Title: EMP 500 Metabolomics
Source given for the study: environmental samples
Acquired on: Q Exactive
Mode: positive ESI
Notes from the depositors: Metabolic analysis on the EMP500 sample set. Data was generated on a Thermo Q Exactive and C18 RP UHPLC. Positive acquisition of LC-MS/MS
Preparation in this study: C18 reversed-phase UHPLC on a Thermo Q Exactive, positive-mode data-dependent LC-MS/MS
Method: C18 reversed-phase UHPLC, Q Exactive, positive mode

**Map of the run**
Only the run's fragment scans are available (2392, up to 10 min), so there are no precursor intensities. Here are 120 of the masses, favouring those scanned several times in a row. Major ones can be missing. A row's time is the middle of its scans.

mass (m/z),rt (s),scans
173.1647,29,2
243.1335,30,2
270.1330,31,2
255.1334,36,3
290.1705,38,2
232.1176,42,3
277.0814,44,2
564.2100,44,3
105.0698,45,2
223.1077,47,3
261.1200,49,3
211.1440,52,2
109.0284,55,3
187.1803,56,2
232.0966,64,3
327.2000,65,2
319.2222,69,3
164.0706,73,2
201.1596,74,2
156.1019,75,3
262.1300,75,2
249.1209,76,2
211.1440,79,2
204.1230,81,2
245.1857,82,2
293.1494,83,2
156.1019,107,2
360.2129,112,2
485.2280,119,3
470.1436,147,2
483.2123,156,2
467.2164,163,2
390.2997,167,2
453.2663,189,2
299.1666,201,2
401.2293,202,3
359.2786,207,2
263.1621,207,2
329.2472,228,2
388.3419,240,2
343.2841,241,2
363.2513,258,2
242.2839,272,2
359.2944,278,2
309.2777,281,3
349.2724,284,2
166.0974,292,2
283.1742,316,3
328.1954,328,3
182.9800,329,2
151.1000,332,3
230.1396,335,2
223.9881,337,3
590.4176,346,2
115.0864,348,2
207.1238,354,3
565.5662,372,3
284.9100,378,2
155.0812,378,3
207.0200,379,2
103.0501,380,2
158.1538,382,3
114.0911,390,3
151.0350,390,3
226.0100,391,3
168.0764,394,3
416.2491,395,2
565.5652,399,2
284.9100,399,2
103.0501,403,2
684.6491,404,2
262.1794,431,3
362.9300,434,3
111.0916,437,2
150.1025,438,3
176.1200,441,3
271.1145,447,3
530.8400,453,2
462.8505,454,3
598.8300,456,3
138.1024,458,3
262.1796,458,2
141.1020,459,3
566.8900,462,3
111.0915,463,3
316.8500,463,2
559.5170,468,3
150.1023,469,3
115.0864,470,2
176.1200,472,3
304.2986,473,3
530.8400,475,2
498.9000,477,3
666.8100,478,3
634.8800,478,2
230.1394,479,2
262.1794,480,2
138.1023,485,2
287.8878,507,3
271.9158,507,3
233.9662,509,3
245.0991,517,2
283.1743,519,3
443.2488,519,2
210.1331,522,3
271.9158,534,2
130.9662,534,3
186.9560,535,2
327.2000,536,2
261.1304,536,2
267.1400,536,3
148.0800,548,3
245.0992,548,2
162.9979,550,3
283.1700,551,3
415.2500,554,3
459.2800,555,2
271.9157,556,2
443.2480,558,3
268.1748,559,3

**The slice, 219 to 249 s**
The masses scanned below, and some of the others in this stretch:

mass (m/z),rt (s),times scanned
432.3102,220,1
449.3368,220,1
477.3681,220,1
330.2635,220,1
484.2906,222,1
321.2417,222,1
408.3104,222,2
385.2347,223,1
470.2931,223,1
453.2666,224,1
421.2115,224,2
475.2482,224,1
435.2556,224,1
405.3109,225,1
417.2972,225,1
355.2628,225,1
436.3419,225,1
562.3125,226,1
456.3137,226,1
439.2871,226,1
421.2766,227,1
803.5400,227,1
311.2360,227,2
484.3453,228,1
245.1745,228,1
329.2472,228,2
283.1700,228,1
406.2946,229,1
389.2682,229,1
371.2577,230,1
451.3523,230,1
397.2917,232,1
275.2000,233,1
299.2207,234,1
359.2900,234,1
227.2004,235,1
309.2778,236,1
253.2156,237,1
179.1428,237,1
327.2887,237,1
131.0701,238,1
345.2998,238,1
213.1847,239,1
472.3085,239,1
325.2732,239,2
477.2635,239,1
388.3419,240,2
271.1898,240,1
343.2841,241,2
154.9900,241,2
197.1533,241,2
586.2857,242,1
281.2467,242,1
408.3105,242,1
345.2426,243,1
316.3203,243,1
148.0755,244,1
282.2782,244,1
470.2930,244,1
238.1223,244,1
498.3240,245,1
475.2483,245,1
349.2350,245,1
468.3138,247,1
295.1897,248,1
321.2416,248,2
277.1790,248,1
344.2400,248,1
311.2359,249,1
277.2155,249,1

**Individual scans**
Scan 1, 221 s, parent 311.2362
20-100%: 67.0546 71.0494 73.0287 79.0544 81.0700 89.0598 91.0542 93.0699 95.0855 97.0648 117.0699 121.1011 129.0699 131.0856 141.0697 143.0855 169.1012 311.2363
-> Composition C22H31O+; not identified further. Estimated probability 1.00.
Assigned peaks:
- 67.0546 = C5H7+
- 71.0494 = C4H7O+
- 79.0544 = C6H7+
- 81.0700 = C6H9+
- 91.0542 = C7H7+
- 93.0699 = C7H9+
- 95.0855 = C7H11+
- 97.0648 = C6H9O+
- 117.0699 = C9H9+
- 121.1011 = C9H13+
- 129.0699 = C10H9+
- 131.0856 = C10H11+
- 141.0697 = C11H9+
- 143.0855 = C11H11+
- 169.1012 = C13H13+
- 311.2363 = C22H31O+ precursor

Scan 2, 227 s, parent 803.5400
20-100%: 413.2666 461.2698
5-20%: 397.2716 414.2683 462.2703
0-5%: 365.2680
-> [2M+Na]+ of C24H38O4; probably 12-Ketolithocholic acid, CC(CCC(=O)O)C1CCC2C3CCC4CC(O)CCC4(C)C3CC(=O)C12C or a near isomer. Another ion of the same compound would help confirm this. Estimated probability 0.74.
Assigned peaks:
- 397.2716 = C24H38NaO3+
- 461.2698 = C30H37O4+

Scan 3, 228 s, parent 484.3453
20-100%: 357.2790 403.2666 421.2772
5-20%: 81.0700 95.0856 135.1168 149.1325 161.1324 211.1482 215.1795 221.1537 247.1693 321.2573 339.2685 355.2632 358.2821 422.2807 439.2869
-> Ion C27H50NO4S+, likely [M+NH4]+ of C27H46O4S; structure open. Estimated probability 0.85. Likely class: Steroids and steroid derivatives.
Assigned peaks:
- 81.0700 = C6H9+
- 95.0856 = C7H11+
- 135.1168 = C10H15+
- 149.1325 = C11H17+
- 161.1324 = C12H17+
- 211.1482 = C16H19+
- 215.1795 = C16H23+
- 221.1537 = C14H21O2+
- 247.1693 = C16H23O2+
- 321.2573 = C24H33+
- 339.2685 = C24H35O+
- 355.2632 = C24H35O2+
- 357.2790 = C24H37O2+
- 403.2666 = C25H39O2S+
- 421.2772 = C25H41O3S+
- 439.2869 = C25H43O4S+

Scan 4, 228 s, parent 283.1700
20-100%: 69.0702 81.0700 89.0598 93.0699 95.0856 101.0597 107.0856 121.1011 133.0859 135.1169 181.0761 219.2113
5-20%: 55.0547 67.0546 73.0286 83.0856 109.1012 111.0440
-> Tentative composition C19H23O2+. A better scan would help confirm this. Estimated probability 0.83.
Assigned peaks:
- 55.0547 = C4H7+
- 67.0546 = C5H7+
- 69.0702 = C5H9+
- 73.0286 = C3H5O2+
- 81.0700 = C6H9+
- 83.0856 = C6H11+
- 93.0699 = C7H9+
- 95.0856 = C7H11+
- 101.0597 = C5H9O2+
- 107.0856 = C8H11+
- 109.1012 = C8H13+
- 111.0440 = C6H7O2+
- 121.1011 = C9H13+
- 135.1169 = C10H15+

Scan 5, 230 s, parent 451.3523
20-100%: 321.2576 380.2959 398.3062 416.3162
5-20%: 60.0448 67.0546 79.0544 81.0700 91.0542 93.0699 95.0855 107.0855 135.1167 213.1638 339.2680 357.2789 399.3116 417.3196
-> Ion C26H47N2O4+, likely [M+NH4]+ of C26H43NO4; structure open. Estimated probability 0.77. Likely class: Steroids and steroid derivatives.
Assigned peaks:
- 60.0448 = C2H6NO+
- 67.0546 = C5H7+
- 79.0544 = C6H7+
- 81.0700 = C6H9+
- 91.0542 = C7H7+
- 93.0699 = C7H9+
- 95.0855 = C7H11+
- 107.0855 = C8H11+
- 135.1167 = C10H15+
- 213.1638 = C16H21+
- 321.2576 = C24H33+
- 339.2680 = C24H35O+
- 357.2789 = C24H37O2+
- 380.2959 = C26H38NO+
- 398.3062 = C26H40NO2+
- 416.3162 = C26H42NO3+

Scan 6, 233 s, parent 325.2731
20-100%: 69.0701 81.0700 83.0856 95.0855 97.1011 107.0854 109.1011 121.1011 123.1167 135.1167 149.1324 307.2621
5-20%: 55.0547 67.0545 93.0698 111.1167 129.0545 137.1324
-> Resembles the [M+H-H2O]+ spectrum of FA 16:1 (m/z 237.2213); the precursor differs by +C4H8O2. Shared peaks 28, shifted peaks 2. That gives C20H37O3+. The scaffold is a hypothesis.
Assigned peaks:
- 55.0547 = C4H7+
- 67.0545 = C5H7+
- 69.0701 = C5H9+
- 81.0700 = C6H9+
- 83.0856 = C6H11+
- 93.0698 = C7H9+
- 95.0855 = C7H11+
- 97.1011 = C7H13+
- 107.0854 = C8H11+
- 109.1011 = C8H13+
- 111.1167 = C8H15+
- 121.1011 = C9H13+
- 123.1167 = C9H15+
- 135.1167 = C10H15+
- 137.1324 = C10H17+
- 149.1324 = C11H17+
- 307.2621 = C20H35O2+

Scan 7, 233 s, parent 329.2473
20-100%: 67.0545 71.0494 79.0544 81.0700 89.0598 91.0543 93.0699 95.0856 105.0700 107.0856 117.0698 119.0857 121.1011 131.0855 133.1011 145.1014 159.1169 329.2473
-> Composition C22H33O2+; not identified further. Estimated probability 1.00.
Assigned peaks:
- 67.0545 = C5H7+
- 71.0494 = C4H7O+
- 79.0544 = C6H7+
- 81.0700 = C6H9+
- 91.0543 = C7H7+
- 93.0699 = C7H9+
- 95.0856 = C7H11+
- 105.0700 = C8H9+
- 107.0856 = C8H11+
- 117.0698 = C9H9+
- 119.0857 = C9H11+
- 121.1011 = C9H13+
- 131.0855 = C10H11+
- 133.1011 = C10H13+
- 145.1014 = C11H13+
- 159.1169 = C12H15+
- 329.2473 = C22H33O2+ precursor

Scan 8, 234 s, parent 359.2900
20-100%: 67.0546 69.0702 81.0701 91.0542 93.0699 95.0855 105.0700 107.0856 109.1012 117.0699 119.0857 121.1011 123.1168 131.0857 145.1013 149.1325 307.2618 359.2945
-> Fragments with one fitting formula: 149.1325 C11H17+, 145.1013 C11H13+, 131.0857 C10H11+, 123.1168 C9H15+, 121.1011 C9H13+, 119.0857 C9H11+, 117.0699 C9H9+, 109.1012 C8H13+, 107.0856 C8H11+, 105.0700 C8H9+, 95.0855 C7H11+, 93.0699 C7H9+, 91.0542 C7H7+, 81.0701 C6H9+, 69.0702 C5H9+, 67.0546 C5H7+. Commonly read as 91.0542 (benzyl or tropylium), though other structures fit. Ranked ion formulas (unconfirmed): C19H39N2O4+, score 0.38.

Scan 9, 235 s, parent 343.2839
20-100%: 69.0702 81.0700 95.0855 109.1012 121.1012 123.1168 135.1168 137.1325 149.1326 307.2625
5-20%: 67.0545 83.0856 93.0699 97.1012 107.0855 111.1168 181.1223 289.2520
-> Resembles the [M+H]+ spectrum of FA 20:2 (m/z 309.2788); the precursor differs by +H2O2. (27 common, 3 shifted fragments) So [M+H]+ of C20H38O4. Suggests two hydroxyls across a double bond. The link is tentative.
Assigned peaks:
- 67.0545 = C5H7+
- 81.0700 = C6H9+
- 83.0856 = C6H11+
- 93.0699 = C7H9+
- 95.0855 = C7H11+
- 97.1012 = C7H13+
- 107.0855 = C8H11+
- 109.1012 = C8H13+
- 111.1168 = C8H15+
- 121.1012 = C9H13+
- 123.1168 = C9H15+
- 135.1168 = C10H15+
- 137.1325 = C10H17+
- 149.1326 = C11H17+
- 181.1223 = C11H17O2+
- 307.2625 = C20H35O2+

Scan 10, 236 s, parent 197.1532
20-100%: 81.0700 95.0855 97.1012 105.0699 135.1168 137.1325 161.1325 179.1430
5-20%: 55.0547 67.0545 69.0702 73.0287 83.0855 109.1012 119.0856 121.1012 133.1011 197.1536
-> Composition C12H21O2+; not identified further. Estimated probability 1.00.
Assigned peaks:
- 55.0547 = C4H7+
- 67.0545 = C5H7+
- 69.0702 = C5H9+
- 73.0287 = C3H5O2+
- 81.0700 = C6H9+
- 83.0855 = C6H11+
- 95.0855 = C7H11+
- 97.1012 = C7H13+
- 105.0699 = C8H9+
- 109.1012 = C8H13+
- 119.0856 = C9H11+
- 121.1012 = C9H13+
- 133.1011 = C10H13+
- 135.1168 = C10H15+
- 137.1325 = C10H17+
- 161.1325 = C12H17+
- 179.1430 = C12H19O+
- 197.1536 = C12H21O2+ precursor

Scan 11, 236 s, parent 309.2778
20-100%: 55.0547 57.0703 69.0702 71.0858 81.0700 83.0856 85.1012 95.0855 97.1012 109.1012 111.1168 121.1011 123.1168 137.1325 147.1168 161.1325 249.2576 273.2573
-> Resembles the [M+H]+ spectrum of FA 18:2 (m/z 281.2475); the precursor differs by +C2H4. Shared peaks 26, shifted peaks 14. Likely C20H36O2, observed as [M+H]+. Suggests C2H4 more (chain two carbons longer, or two methyls). The scaffold is a hypothesis.
Assigned peaks:
- 57.0703 = C4H9+
- 69.0702 = C5H9+
- 71.0858 = C5H11+
- 81.0700 = C6H9+
- 83.0856 = C6H11+
- 85.1012 = C6H13+
- 95.0855 = C7H11+
- 97.1012 = C7H13+
- 109.1012 = C8H13+
- 111.1168 = C8H15+
- 121.1011 = C9H13+
- 123.1168 = C9H15+
- 137.1325 = C10H17+
- 147.1168 = C11H15+
- 161.1325 = C12H17+
- 249.2576 = C18H33+
- 273.2573 = C20H33+

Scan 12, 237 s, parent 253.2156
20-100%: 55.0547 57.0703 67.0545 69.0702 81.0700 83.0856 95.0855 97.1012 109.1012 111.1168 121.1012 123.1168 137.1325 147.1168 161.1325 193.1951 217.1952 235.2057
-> Composition C16H29O2+; not identified further. Estimated probability 1.00. Likely class: Fatty Acyls.
Assigned peaks:
- 55.0547 = C4H7+
- 57.0703 = C4H9+
- 67.0545 = C5H7+
- 69.0702 = C5H9+
- 81.0700 = C6H9+
- 83.0856 = C6H11+
- 95.0855 = C7H11+
- 97.1012 = C7H13+
- 109.1012 = C8H13+
- 111.1168 = C8H15+
- 121.1012 = C9H13+
- 123.1168 = C9H15+
- 137.1325 = C10H17+
- 193.1951 = C14H25+
- 217.1952 = C16H25+
- 235.2057 = C16H27O+

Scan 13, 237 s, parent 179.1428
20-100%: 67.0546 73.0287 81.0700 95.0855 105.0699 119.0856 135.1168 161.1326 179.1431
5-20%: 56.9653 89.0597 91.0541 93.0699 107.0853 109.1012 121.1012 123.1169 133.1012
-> Composition C12H19O+; not identified further. Estimated probability 0.99.
Assigned peaks:
- 67.0546 = C5H7+
- 81.0700 = C6H9+
- 91.0541 = C7H7+
- 93.0699 = C7H9+
- 95.0855 = C7H11+
- 105.0699 = C8H9+
- 107.0853 = C8H11+
- 109.1012 = C8H13+
- 119.0856 = C9H11+
- 121.1012 = C9H13+
- 123.1169 = C9H15+
- 133.1012 = C10H13+
- 135.1168 = C10H15+
- 161.1326 = C12H17+
- 179.1431 = C12H19O+ precursor

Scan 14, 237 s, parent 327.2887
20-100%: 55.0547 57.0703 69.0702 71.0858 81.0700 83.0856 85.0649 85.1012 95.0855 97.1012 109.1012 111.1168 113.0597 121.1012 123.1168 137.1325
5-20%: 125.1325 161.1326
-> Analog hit: Methyl 12-hydroxyoctadecanoate | CCCCCCC(O)CCCCCCCCCCC(=O)OC | [M+H]+ | delta +12.0000 | +C. 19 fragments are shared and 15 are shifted. That gives C20H38O3 ([M+H]+). The scaffold is a hypothesis.
Assigned peaks:
- 55.0547 = C4H7+
- 57.0703 = C4H9+
- 69.0702 = C5H9+
- 71.0858 = C5H11+
- 81.0700 = C6H9+
- 83.0856 = C6H11+
- 85.0649 = C5H9O+
- 85.1012 = C6H13+
- 95.0855 = C7H11+
- 97.1012 = C7H13+
- 109.1012 = C8H13+
- 111.1168 = C8H15+
- 113.0597 = C6H9O2+
- 121.1012 = C9H13+
- 123.1168 = C9H15+
- 125.1325 = C9H17+
- 137.1325 = C10H17+
- 161.1326 = C12H17+

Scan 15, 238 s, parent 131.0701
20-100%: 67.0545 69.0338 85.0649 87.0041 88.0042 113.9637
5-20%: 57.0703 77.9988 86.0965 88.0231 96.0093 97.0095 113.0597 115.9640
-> Ion C6H11O3+, likely [M+H]+ of C6H10O3; structure open. Estimated probability 0.91.
Assigned peaks:
- 57.0703 = C4H9+
- 67.0545 = C5H7+
- 69.0338 = C4H5O+
- 85.0649 = C5H9O+
- 113.0597 = C6H9O2+

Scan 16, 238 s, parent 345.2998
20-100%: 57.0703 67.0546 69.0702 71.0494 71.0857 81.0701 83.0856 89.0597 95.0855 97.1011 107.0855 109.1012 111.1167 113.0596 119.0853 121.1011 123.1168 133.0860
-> Ion C20H41O4+, likely [M+H]+ of C20H40O4; structure open. Estimated probability 0.95. Likely class: Fatty Acyls.
Assigned peaks:
- 57.0703 = C4H9+
- 67.0546 = C5H7+
- 69.0702 = C5H9+
- 71.0494 = C4H7O+
- 71.0857 = C5H11+
- 81.0701 = C6H9+
- 83.0856 = C6H11+
- 95.0855 = C7H11+
- 97.1011 = C7H13+
- 107.0855 = C8H11+
- 109.1012 = C8H13+
- 111.1167 = C8H15+
- 113.0596 = C6H9O2+
- 119.0853 = C9H11+
- 121.1011 = C9H13+
- 123.1168 = C9H15+

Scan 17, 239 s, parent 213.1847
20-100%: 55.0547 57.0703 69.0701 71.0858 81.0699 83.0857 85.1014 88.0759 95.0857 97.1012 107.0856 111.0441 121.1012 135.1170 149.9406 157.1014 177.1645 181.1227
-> Composition C13H25O2+; not identified further. Estimated probability 1.00.
Assigned peaks:
- 55.0547 = C4H7+
- 57.0703 = C4H9+
- 69.0701 = C5H9+
- 71.0858 = C5H11+
- 81.0699 = C6H9+
- 83.0857 = C6H11+
- 85.1014 = C6H13+
- 95.0857 = C7H11+
- 97.1012 = C7H13+
- 107.0856 = C8H11+
- 135.1170 = C10H15+
- 177.1645 = C13H21+

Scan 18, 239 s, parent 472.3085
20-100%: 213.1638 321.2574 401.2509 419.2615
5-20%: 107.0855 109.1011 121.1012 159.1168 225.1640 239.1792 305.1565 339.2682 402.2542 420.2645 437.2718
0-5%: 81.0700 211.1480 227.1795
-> Ion C25H46NO5S+, likely [M+NH4]+ of C25H42O5S; structure open. Estimated probability 0.91. Likely class: Steroids and steroid derivatives.
Assigned peaks:
- 107.0855 = C8H11+
- 109.1011 = C8H13+
- 121.1012 = C9H13+
- 159.1168 = C12H15+
- 211.1480 = C16H19+
- 213.1638 = C16H21+
- 225.1640 = C17H21+
- 239.1792 = C18H23+
- 321.2574 = C24H33+
- 339.2682 = C24H35O+
- 401.2509 = C25H37O2S+
- 419.2615 = C25H39O3S+
- 437.2718 = C25H41O4S+

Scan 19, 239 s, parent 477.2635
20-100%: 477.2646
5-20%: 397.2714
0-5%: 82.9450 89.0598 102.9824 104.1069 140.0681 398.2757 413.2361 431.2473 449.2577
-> Comes out with scan 18, and the two masses fit one molecule, C25H42O5S, as [M+NH4]+ there and [M+Na]+ here. So this ion is probably C25H42NaO5S+.
Assigned peaks:
- 102.9824 = CH4NaO2S+
- 397.2714 = C24H38NaO3+
- 413.2361 = C22H37O5S+
- 477.2646 = C25H42NaO5S+ precursor

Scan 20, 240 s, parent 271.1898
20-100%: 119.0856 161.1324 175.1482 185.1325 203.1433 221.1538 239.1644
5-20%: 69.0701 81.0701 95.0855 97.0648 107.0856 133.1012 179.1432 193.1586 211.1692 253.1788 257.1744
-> Tentatively the lipid FA 14:2;O2 methyl ester (C15H26O4, [M+H]+). Estimated probability 0.52.
Assigned peaks:
- 69.0701 = C5H9+
- 81.0701 = C6H9+
- 95.0855 = C7H11+
- 97.0648 = C6H9O+
- 107.0856 = C8H11+
- 119.0856 = C9H11+
- 133.1012 = C10H13+
- 161.1324 = C12H17+
- 175.1482 = C13H19+
- 179.1432 = C12H19O+
- 185.1325 = C14H17+
- 193.1586 = C13H21O+
- 203.1433 = C14H19O+
- 211.1692 = C13H23O2+
- 221.1538 = C14H21O2+
- 239.1644 = C14H23O3+
- 253.1788 = C15H25O3+
- 257.1744 = C14H25O4+

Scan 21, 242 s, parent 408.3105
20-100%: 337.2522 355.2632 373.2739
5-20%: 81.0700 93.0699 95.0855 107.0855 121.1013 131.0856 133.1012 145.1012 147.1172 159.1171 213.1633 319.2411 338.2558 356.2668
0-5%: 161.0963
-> [M+NH4]+ of C24H38O4; a weak lead is 7alpha-hydroxy-3-oxo-5beta-cholan-24-oate, CC(CCC(=O)O)C1CCC2C3C(O)CC4CC(=O)CCC4(C)C3CCC12C or something close to it. Estimated probability 0.67. Likely class: Steroids and steroid derivatives.
Assigned peaks:
- 81.0700 = C6H9+
- 93.0699 = C7H9+
- 95.0855 = C7H11+
- 107.0855 = C8H11+
- 121.1013 = C9H13+
- 131.0856 = C10H11+
- 133.1012 = C10H13+
- 145.1012 = C11H13+
- 147.1172 = C11H15+
- 159.1171 = C12H15+
- 161.0963 = C11H13O+
- 213.1633 = C16H21+
- 319.2411 = C24H31+
- 337.2522 = C24H33O+
- 355.2632 = C24H35O2+
- 373.2739 = C24H37O3+

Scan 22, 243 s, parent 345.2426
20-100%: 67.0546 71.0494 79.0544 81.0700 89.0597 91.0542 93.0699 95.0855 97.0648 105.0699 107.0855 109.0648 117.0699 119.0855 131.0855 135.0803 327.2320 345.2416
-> Composition C22H33O3+; not identified further. Estimated probability 0.99.
Assigned peaks:
- 67.0546 = C5H7+
- 71.0494 = C4H7O+
- 79.0544 = C6H7+
- 81.0700 = C6H9+
- 91.0542 = C7H7+
- 93.0699 = C7H9+
- 95.0855 = C7H11+
- 97.0648 = C6H9O+
- 105.0699 = C8H9+
- 107.0855 = C8H11+
- 109.0648 = C7H9O+
- 117.0699 = C9H9+
- 119.0855 = C9H11+
- 131.0855 = C10H11+
- 135.0803 = C9H11O+
- 327.2320 = C22H31O2+
- 345.2416 = C22H33O3+ precursor

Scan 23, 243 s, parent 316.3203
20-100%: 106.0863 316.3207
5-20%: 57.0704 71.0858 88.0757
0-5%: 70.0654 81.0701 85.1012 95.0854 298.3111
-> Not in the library, but it fragments like 2,2'-(Tetradecylimino)diethanol (CCCCCCCCCCCCCCN(CCO)CCO) offset by +14.0157 = +CH2. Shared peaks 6, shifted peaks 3. Ion C19H42NO2+, neutral C19H41NO2. Treat the relationship as a lead only.
Assigned peaks:
- 57.0704 = C4H9+
- 70.0654 = C4H8N+
- 71.0858 = C5H11+
- 85.1012 = C6H13+
- 88.0757 = C4H10NO+
- 106.0863 = C4H12NO2+
- 298.3111 = C19H40NO+
- 316.3207 = C19H42NO2+ precursor

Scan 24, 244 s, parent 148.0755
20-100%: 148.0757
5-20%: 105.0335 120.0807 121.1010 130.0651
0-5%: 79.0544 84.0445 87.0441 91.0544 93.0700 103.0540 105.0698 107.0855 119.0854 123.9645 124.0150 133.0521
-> Ion C9H10NO+, likely [M+H]+ of C9H9NO; structure open. Estimated probability 0.96.
Assigned peaks:
- 79.0544 = C6H7+
- 84.0445 = C4H6NO+
- 91.0544 = C7H7+
- 93.0700 = C7H9+
- 103.0540 = C8H7+
- 105.0335 = C7H5O+
- 105.0698 = C8H9+
- 120.0807 = C8H10N+
- 130.0651 = C9H8N+
- 133.0521 = C8H7NO+•
- 148.0757 = C9H10NO+ precursor

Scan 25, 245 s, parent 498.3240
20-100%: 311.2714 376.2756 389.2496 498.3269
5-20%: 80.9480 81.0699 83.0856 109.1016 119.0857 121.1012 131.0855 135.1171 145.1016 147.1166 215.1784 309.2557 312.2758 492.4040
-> Fragments with one fitting formula: 147.1166 C11H15+, 145.1016 C11H13+, 135.1171 C10H15+, 131.0855 C10H11+, 121.1012 C9H13+, 119.0857 C9H11+, 109.1016 C8H13+, 83.0856 C6H11+, 81.0699 C6H9+.

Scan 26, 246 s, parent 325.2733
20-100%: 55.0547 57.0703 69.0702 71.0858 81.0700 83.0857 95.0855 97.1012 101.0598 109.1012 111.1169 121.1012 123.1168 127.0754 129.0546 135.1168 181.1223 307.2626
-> Comes out with scan 9, and together they fit one molecule, C20H38O4, as [M+H]+ there and [M+H-H2O]+ here. So this ion is probably C20H37O3+.
Assigned peaks:
- 55.0547 = C4H7+
- 57.0703 = C4H9+
- 69.0702 = C5H9+
- 71.0858 = C5H11+
- 81.0700 = C6H9+
- 83.0857 = C6H11+
- 95.0855 = C7H11+
- 97.1012 = C7H13+
- 109.1012 = C8H13+
- 111.1169 = C8H15+
- 121.1012 = C9H13+
- 123.1168 = C9H15+
- 127.0754 = C7H11O2+
- 135.1168 = C10H15+
- 181.1223 = C11H17O2+
- 307.2626 = C20H35O2+

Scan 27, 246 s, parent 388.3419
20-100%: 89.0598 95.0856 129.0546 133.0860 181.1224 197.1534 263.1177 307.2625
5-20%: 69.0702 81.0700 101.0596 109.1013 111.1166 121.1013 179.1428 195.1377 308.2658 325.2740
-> Tentative composition C22H46NO4+. Estimated probability 0.63.
Assigned peaks:
- 69.0702 = C5H9+
- 81.0700 = C6H9+
- 95.0856 = C7H11+
- 101.0596 = C5H9O2+
- 109.1013 = C8H13+
- 111.1166 = C8H15+
- 121.1013 = C9H13+
- 129.0546 = C6H9O3+
- 179.1428 = C12H19O+
- 181.1224 = C11H17O2+
- 195.1377 = C12H19O2+
- 197.1534 = C12H21O2+
- 307.2625 = C20H35O2+
- 325.2740 = C20H37O3+

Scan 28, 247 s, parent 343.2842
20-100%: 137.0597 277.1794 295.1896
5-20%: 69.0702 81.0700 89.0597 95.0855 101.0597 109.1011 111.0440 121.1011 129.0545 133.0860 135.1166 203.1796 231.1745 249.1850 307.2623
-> Composition C20H39O4+; not identified further. Another ion of the same compound would help confirm this. Much of the strong signal is not assigned to this ion.

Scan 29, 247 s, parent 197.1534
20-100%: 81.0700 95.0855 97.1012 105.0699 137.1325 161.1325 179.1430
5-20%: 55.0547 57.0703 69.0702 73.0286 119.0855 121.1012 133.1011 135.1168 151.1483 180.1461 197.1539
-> Composition C12H21O2+; not identified further. Estimated probability 1.00.
Assigned peaks:
- 55.0547 = C4H7+
- 57.0703 = C4H9+
- 69.0702 = C5H9+
- 73.0286 = C3H5O2+
- 81.0700 = C6H9+
- 95.0855 = C7H11+
- 97.1012 = C7H13+
- 105.0699 = C8H9+
- 119.0855 = C9H11+
- 121.1012 = C9H13+
- 133.1011 = C10H13+
- 135.1168 = C10H15+
- 137.1325 = C10H17+
- 151.1483 = C11H19+
- 161.1325 = C12H17+
- 179.1430 = C12H19O+
- 197.1539 = C12H21O2+ precursor

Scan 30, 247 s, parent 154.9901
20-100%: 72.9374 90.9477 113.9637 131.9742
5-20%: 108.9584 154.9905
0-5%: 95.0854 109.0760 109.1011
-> Reads as inorganic or metal-containing ion. Estimated probability 0.80.

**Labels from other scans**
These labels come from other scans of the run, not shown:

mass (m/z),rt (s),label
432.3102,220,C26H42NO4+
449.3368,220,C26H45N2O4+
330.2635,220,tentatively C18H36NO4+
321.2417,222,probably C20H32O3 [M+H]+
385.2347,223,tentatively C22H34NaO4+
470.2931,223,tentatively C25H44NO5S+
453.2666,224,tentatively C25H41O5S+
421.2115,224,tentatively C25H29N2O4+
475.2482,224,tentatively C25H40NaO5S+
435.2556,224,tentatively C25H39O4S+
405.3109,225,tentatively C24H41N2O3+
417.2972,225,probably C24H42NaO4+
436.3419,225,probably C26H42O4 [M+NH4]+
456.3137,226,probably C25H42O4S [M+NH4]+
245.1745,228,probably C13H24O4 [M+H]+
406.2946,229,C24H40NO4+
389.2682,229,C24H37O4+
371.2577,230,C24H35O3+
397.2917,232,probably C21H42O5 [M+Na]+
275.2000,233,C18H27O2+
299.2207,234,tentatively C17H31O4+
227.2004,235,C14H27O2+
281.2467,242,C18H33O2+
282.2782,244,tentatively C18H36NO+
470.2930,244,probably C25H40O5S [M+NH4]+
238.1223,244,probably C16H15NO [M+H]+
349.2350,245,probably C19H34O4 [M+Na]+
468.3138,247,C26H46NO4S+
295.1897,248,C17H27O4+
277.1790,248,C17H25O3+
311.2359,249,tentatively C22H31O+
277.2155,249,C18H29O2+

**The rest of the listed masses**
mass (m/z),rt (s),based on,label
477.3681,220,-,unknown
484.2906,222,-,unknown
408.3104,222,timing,probably [M+NH4]+ of the molecule that gives 803.5400 (likely 12-Ketolithocholic acid or an isomer)
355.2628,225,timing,probably [M+H-2H2O]+ of the molecule that gives 803.5400 (likely 12-Ketolithocholic acid or an isomer)
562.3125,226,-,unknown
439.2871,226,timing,probably [M+H]+ of the molecule that gives 456.3137 (C25H42O4S)
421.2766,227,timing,probably [M+H-H2O]+ of the molecule that gives 456.3137 (C25H42O4S)
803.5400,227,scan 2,"likely 12-Ketolithocholic acid or an isomer, C24H38O4 [2M+Na]+"
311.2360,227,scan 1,C22H31O+
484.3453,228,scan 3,probably C27H46O4S [M+NH4]+
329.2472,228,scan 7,C22H33O2+
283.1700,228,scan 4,tentatively C19H23O2+
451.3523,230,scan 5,probably C26H43NO4 [M+NH4]+
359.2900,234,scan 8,unknown
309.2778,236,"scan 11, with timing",probably [M+H-2H2O]+ of the molecule that gives 345.2998 (C20H40O4)
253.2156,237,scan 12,C16H29O2+
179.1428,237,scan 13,C12H19O+
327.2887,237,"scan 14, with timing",probably [M+H-H2O]+ of the molecule that gives 345.2998 (C20H40O4)
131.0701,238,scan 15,probably C6H10O3 [M+H]+
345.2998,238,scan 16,probably C20H40O4 [M+H]+
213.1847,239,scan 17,C13H25O2+
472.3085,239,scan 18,probably C25H42O5S [M+NH4]+
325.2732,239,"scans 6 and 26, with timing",probably [M+H-H2O]+ of the molecule that gives 343.2841 (C20H38O4)
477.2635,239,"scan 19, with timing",probably [M+Na]+ of the molecule that gives 472.3085 (C25H42O5S)
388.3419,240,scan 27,tentatively C22H46NO4+
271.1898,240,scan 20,"tentatively FA 14:2;O2 methyl ester, C15H26O4 [M+H]+"
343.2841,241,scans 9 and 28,probably C20H38O4 [M+H]+
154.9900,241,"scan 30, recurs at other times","probably an inorganic or metal-containing ion (perhaps background, or a peak's tail)"
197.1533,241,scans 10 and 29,C12H21O2+
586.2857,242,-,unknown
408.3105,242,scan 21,"tentatively 7alpha-hydroxy-3-oxo-5beta-cholan-24-oate or an isomer, C24H38O4 [M+NH4]+"
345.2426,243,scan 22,C22H33O3+
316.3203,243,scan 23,C19H42NO2+
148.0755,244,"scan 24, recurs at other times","probably C9H9NO [M+H]+ (perhaps background, or a peak's tail)"
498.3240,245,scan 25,unknown
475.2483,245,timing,probably [M+Na]+ of the molecule that gives 470.2930 (C25H40O5S)
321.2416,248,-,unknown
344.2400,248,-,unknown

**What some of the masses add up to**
- At 226 s, 3 masses probably come from one molecule, C25H42O4S: 456.3137 [M+NH4]+, 439.2871 [M+H]+ and 421.2766 [M+H-H2O]+.
- At 227 s, 3 masses probably come from one molecule, likely 12-Ketolithocholic acid or an isomer (C24H38O4): 803.5400 [2M+Na]+, 408.3104 [M+NH4]+ and 355.2628 [M+H-2H2O]+.
- At 238 s, 3 masses probably come from one molecule, C20H40O4: 345.2998 [M+H]+, 327.2887 [M+H-H2O]+ and 309.2778 [M+H-2H2O]+.
- At 239 s, 2 masses probably come from one molecule, C25H42O5S: 472.3085 [M+NH4]+ and 477.2635 [M+Na]+.
- At 241 s, 2 masses probably come from one molecule, C20H38O4: 343.2841 [M+H]+ and 325.2732 [M+H-H2O]+.
- At 244 s, 2 masses probably come from one molecule, C25H40O5S: 470.2930 [M+NH4]+ and 475.2483 [M+Na]+.